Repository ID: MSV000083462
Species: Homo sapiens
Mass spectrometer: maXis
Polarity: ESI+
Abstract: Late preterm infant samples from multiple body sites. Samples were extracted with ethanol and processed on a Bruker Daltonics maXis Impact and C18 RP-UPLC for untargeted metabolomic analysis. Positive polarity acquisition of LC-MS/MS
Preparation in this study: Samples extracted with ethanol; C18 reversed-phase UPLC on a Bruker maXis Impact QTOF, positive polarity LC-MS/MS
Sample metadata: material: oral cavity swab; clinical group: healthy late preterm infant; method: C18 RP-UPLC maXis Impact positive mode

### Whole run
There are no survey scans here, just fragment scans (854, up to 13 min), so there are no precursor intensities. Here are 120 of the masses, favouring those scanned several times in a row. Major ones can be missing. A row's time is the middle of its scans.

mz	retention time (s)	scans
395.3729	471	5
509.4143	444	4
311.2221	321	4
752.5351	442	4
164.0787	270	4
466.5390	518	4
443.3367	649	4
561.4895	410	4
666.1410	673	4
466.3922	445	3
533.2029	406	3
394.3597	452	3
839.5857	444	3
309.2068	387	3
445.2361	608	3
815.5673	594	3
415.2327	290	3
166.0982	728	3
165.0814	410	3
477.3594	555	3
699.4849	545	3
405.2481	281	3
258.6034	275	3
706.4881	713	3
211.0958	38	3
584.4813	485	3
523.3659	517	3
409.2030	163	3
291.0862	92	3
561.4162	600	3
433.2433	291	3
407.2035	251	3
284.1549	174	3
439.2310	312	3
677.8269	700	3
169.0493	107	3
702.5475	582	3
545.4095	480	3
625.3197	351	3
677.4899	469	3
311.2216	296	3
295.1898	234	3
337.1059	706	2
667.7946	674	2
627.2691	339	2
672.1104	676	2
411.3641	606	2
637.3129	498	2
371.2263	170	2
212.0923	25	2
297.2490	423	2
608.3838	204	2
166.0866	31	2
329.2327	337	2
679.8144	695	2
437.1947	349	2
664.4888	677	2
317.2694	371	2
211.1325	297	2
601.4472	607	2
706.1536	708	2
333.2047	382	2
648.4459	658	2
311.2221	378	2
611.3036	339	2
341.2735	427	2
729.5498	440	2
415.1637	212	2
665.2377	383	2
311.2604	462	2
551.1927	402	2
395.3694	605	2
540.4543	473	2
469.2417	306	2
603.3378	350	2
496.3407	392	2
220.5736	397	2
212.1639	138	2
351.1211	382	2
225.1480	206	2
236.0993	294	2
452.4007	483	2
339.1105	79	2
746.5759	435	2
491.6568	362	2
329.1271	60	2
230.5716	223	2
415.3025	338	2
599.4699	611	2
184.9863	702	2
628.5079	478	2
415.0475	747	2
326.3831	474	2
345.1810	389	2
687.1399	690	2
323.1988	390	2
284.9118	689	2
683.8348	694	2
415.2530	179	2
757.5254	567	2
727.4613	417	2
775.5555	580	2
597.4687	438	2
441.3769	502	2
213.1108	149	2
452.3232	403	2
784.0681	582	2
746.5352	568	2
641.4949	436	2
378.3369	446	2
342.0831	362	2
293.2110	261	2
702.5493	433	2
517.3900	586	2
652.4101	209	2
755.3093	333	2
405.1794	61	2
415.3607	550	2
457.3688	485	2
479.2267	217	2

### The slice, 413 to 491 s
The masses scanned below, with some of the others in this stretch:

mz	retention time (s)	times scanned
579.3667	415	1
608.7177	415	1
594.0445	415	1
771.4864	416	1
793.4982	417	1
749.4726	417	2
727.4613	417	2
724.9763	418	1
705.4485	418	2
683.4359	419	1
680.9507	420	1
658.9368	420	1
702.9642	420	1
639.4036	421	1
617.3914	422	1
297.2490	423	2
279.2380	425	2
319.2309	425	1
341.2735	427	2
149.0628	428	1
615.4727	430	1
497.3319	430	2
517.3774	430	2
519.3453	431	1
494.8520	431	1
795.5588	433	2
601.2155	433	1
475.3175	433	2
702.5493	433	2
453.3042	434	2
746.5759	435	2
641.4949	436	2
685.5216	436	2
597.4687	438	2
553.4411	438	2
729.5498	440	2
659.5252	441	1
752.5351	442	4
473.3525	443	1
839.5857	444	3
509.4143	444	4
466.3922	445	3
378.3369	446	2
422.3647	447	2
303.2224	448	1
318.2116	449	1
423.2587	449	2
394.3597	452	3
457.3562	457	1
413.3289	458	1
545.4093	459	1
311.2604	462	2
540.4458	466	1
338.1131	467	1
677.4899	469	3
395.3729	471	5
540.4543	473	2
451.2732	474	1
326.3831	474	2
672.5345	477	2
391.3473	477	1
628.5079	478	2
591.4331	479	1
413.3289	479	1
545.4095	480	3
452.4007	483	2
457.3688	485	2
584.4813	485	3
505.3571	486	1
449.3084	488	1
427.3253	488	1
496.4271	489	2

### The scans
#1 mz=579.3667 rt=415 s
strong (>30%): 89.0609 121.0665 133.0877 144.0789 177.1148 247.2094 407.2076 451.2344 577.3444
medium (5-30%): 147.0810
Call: Fragments with one fitting formula: 89.0609 C4H9O2+.

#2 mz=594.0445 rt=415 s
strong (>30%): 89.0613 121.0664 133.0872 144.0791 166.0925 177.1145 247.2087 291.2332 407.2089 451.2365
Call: Fragments with one fitting formula: 89.0613 C4H9O2+.

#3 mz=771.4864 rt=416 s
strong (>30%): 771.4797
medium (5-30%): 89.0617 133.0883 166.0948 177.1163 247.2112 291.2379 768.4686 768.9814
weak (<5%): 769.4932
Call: Fragments with one fitting formula: 89.0617 C4H9O2+.

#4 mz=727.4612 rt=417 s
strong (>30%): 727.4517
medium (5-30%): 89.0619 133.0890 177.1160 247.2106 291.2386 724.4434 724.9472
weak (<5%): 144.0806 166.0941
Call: No annotation.

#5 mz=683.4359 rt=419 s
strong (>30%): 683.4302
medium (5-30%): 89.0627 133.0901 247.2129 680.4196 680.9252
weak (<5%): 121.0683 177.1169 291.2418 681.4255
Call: Best ion formula, uncertain: C35H64NaO11+. A better scan would help confirm this.

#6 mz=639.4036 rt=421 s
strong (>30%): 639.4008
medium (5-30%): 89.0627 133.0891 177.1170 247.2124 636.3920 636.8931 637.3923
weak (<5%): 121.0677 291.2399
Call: Best ion formula, uncertain: C33H60NaO10+. A better scan would help confirm this.

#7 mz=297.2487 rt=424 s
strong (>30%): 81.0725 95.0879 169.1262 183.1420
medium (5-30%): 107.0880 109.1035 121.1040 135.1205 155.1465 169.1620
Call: Unknown.

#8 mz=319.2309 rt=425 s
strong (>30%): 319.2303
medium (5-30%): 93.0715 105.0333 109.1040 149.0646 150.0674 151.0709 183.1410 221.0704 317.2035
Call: Best ion formula, uncertain: C20H31O3+. A better scan would help confirm this.

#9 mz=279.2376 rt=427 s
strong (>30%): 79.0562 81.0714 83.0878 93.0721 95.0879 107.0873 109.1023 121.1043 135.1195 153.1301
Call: Fragments with one fitting formula: 79.0562 C6H7+.

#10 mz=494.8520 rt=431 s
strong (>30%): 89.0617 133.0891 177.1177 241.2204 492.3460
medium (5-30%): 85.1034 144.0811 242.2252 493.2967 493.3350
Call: Fragments with one fitting formula: 89.0617 C4H9O2+.

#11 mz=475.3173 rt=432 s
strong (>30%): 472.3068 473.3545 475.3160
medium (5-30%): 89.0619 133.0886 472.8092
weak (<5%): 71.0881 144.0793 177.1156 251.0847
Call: Best ion formula, uncertain: C27H43N2O5+. This spectrum alone may not be enough to confirm it. Much of the strong signal is not assigned to this ion.

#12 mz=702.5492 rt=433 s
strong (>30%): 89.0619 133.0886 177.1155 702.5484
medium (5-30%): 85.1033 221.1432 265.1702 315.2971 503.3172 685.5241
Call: Losses from the precursor: NH3 to 685.5241.

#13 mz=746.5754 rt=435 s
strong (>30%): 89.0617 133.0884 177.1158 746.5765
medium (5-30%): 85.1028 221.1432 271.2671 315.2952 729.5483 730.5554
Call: Losses from the precursor: NH3 to 729.5483. Fragments with one fitting formula: 89.0617 C4H9O2+, 85.1028 C6H13+.

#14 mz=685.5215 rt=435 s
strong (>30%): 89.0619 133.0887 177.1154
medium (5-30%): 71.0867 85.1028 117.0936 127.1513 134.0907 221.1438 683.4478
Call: Fragments with one fitting formula: 85.1028 C6H13+, 71.0867 C5H11+.

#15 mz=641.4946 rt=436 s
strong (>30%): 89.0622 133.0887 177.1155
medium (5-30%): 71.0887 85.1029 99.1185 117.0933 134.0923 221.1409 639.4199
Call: Fragments with one fitting formula: 99.1185 C7H15+, 85.1029 C6H13+.

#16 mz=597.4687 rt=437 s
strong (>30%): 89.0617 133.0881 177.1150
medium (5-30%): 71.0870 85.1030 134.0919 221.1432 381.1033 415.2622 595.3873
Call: Fragments with one fitting formula: 89.0617 C4H9O2+, 85.1030 C6H13+, 71.0870 C5H11+.

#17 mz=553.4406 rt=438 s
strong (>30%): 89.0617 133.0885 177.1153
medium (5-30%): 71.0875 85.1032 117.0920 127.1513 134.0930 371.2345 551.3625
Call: Best ion formula, uncertain: C28H61N2O8+. This ion alone may not settle the call. Confidence 0.86.
Peaks:
  117.0920 C6H13O2+
  85.1032 C6H13+
  71.0875 C5H11+

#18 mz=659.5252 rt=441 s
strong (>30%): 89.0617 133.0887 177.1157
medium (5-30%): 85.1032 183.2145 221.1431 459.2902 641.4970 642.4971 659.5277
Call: Fragments with one fitting formula: 89.0617 C4H9O2+, 85.1032 C6H13+.

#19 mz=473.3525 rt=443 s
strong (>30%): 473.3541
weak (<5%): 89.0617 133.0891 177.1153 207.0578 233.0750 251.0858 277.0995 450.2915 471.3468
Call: Best ion formula, uncertain: C26H49O7+. A better scan would help confirm this.

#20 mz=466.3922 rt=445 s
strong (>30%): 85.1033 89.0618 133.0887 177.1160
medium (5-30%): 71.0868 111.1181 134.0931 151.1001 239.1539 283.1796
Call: Fragments with one fitting formula: 111.1181 C8H15+, 71.0868 C5H11+.

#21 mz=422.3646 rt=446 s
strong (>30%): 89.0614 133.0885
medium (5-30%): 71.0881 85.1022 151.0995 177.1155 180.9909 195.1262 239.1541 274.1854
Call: Fragments with one fitting formula: 89.0614 C4H9O2+, 85.1022 C6H13+.

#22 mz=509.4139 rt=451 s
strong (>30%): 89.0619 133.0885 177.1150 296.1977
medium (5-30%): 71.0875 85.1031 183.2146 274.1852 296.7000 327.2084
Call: Fragments with one fitting formula: 85.1031 C6H13+, 71.0875 C5H11+.

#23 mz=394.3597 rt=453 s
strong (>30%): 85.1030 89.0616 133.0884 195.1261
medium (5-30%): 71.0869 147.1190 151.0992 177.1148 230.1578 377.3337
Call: Losses from the precursor: NH3 to 377.3337. Fragments with one fitting formula: 89.0616 C4H9O2+, 85.1030 C6H13+, 71.0869 C5H11+.

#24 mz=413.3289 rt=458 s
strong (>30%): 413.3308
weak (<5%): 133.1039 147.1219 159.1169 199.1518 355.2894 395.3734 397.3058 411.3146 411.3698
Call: Unassigned.

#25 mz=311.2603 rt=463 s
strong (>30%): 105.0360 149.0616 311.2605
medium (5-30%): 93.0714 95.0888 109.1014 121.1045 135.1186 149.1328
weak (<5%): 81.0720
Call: Fragments with one fitting formula: 135.1186 C10H15+, 93.0714 C7H9+.

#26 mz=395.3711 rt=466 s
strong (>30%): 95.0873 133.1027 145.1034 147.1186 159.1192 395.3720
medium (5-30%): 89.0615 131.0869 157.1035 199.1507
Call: Best ion formula, uncertain: C29H47+. A better scan would help confirm this.

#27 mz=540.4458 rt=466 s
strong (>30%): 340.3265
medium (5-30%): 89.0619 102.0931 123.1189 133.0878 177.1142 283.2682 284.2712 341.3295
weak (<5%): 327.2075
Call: Best ion formula, uncertain: C28H62NO8+. A better scan would help confirm this.

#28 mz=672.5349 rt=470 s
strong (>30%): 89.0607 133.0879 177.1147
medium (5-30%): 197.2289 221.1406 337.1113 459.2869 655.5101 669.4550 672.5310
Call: Losses from the precursor: NH3 to 655.5101. Fragments with one fitting formula: 89.0607 C4H9O2+.

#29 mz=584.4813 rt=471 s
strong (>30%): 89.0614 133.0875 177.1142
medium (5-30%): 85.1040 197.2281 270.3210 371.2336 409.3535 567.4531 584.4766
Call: Best ion formula, uncertain: C34H66NO6+. This spectrum alone may not be enough to confirm it. Confidence 0.50.
Peaks:
  197.2281 C14H29+

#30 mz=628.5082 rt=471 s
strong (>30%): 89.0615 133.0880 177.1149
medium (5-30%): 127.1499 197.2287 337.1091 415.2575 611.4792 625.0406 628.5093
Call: Losses from the precursor: NH3 to 611.4792. Fragments with one fitting formula: 127.1499 C9H19+, 89.0615 C4H9O2+.

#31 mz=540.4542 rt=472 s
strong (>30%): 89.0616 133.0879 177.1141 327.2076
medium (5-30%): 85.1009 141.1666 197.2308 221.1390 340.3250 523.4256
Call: Losses from the precursor: NH3 to 523.4256. Fragments with one fitting formula: 89.0616 C4H9O2+, 85.1009 C6H13+.

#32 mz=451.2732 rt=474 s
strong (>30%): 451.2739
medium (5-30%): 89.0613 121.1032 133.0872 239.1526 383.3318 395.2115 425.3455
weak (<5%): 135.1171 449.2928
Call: Losses from the precursor: C4H8 to 395.2115. Fragments with one fitting formula: 121.1032 C9H13+, 89.0613 C4H9O2+.

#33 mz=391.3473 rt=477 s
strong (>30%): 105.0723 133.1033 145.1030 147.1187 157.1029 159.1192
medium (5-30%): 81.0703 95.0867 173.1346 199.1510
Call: Fragments with one fitting formula: 95.0867 C7H11+.

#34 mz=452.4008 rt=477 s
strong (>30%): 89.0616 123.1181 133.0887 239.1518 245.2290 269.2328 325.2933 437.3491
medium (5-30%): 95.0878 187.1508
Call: Fragments with one fitting formula: 123.1181 C9H15+, 89.0616 C4H9O2+.

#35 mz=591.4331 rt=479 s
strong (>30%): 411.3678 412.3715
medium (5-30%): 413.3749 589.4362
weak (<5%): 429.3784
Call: Best ion formula, uncertain: C35H59O7+. A better scan would help confirm this.

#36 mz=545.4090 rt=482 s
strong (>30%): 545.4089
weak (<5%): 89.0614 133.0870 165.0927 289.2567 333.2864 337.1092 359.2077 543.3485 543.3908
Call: Best ion formula, uncertain: C28H58NaO8+. This ion alone may not settle the call.

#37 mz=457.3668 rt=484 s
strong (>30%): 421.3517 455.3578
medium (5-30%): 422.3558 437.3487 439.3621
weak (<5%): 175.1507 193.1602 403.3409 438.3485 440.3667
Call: Tentative formulas, best first: C30H49O3+, score 0.64. Under C30H49O3+: assigned product ions: 439.3621 C30H47O2+, 421.3517 C30H45O+, 403.3409 C30H43+, 193.1602 C13H21O+.

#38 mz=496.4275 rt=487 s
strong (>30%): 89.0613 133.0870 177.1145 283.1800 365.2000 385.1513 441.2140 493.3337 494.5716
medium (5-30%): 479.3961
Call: Fragments with one fitting formula: 89.0613 C4H9O2+.

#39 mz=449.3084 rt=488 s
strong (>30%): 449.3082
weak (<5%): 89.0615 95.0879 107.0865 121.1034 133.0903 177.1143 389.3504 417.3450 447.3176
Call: Best ion formula, uncertain: C28H42NaO3+. This ion alone may not settle the call.

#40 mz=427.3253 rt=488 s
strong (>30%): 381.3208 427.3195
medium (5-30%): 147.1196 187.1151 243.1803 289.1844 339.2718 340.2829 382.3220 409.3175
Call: Best ion formula, uncertain: C28H43O3+. A better scan would help confirm this.

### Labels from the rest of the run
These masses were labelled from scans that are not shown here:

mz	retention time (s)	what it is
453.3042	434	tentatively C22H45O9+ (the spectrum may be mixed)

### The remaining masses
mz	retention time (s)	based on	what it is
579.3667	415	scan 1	not assigned
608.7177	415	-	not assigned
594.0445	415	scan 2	not assigned
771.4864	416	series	probably an ethoxylated polymer, in a series 44.026 Da apart in neutral mass
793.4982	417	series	probably an ethoxylated polymer, in a series 44.026 Da apart in neutral mass
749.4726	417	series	probably an ethoxylated polymer, in a series 44.026 Da apart in neutral mass
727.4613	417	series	probably an ethoxylated polymer, in a series 44.026 Da apart in neutral mass
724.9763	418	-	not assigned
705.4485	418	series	probably an ethoxylated polymer, in a series 44.026 Da apart in neutral mass
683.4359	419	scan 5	tentatively C35H64NaO11+, in a PEG-type series, so probably a contaminant
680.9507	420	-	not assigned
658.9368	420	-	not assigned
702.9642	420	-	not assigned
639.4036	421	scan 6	tentatively C33H60NaO10+
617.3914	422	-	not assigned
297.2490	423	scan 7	not assigned
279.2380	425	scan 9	not assigned
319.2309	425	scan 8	tentatively C20H31O3+
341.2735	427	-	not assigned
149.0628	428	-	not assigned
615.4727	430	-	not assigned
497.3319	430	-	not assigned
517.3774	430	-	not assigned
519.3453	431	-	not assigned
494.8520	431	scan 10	not assigned
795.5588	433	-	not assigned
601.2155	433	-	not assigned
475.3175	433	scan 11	tentatively C27H43N2O5+ (the spectrum may be mixed)
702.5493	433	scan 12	not assigned
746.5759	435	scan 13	not assigned
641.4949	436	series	probably an ethoxylated polymer, in a series 44.026 Da apart in neutral mass
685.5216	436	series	probably an ethoxylated polymer, in a series 44.026 Da apart in neutral mass
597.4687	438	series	probably an ethoxylated polymer, in a series 44.026 Da apart in neutral mass
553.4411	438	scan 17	tentatively C28H61N2O8+
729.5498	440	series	probably an ethoxylated polymer, in a series 44.026 Da apart in neutral mass
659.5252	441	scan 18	not assigned
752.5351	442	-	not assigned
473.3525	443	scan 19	tentatively C26H49O7+
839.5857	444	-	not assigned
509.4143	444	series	probably an ethoxylated polymer, in a series 44.026 Da apart in neutral mass
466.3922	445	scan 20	not assigned
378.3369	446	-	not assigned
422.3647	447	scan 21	not assigned
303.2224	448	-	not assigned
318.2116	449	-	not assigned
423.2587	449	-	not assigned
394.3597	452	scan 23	not assigned
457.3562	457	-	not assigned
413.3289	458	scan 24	not assigned
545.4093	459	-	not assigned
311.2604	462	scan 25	not assigned
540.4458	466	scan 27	tentatively C28H62NO8+
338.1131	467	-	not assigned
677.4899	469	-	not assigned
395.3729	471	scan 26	tentatively C29H47+
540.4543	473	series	probably an ethoxylated polymer, in a series 44.026 Da apart in neutral mass
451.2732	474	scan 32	not assigned
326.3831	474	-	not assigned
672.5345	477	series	probably an ethoxylated polymer, in a series 44.026 Da apart in neutral mass
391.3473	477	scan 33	not assigned
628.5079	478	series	probably an ethoxylated polymer, in a series 44.026 Da apart in neutral mass
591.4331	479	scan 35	tentatively C35H59O7+
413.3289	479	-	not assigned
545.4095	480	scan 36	tentatively C28H58NaO8+
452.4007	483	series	probably an ethoxylated polymer, in a series 44.026 Da apart in neutral mass
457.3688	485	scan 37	not assigned
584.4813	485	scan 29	tentatively C34H66NO6+, in a PEG-type series, so probably a contaminant
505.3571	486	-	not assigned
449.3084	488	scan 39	tentatively C28H42NaO3+
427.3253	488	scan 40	tentatively C28H43O3+
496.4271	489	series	probably an ethoxylated polymer, in a series 44.026 Da apart in neutral mass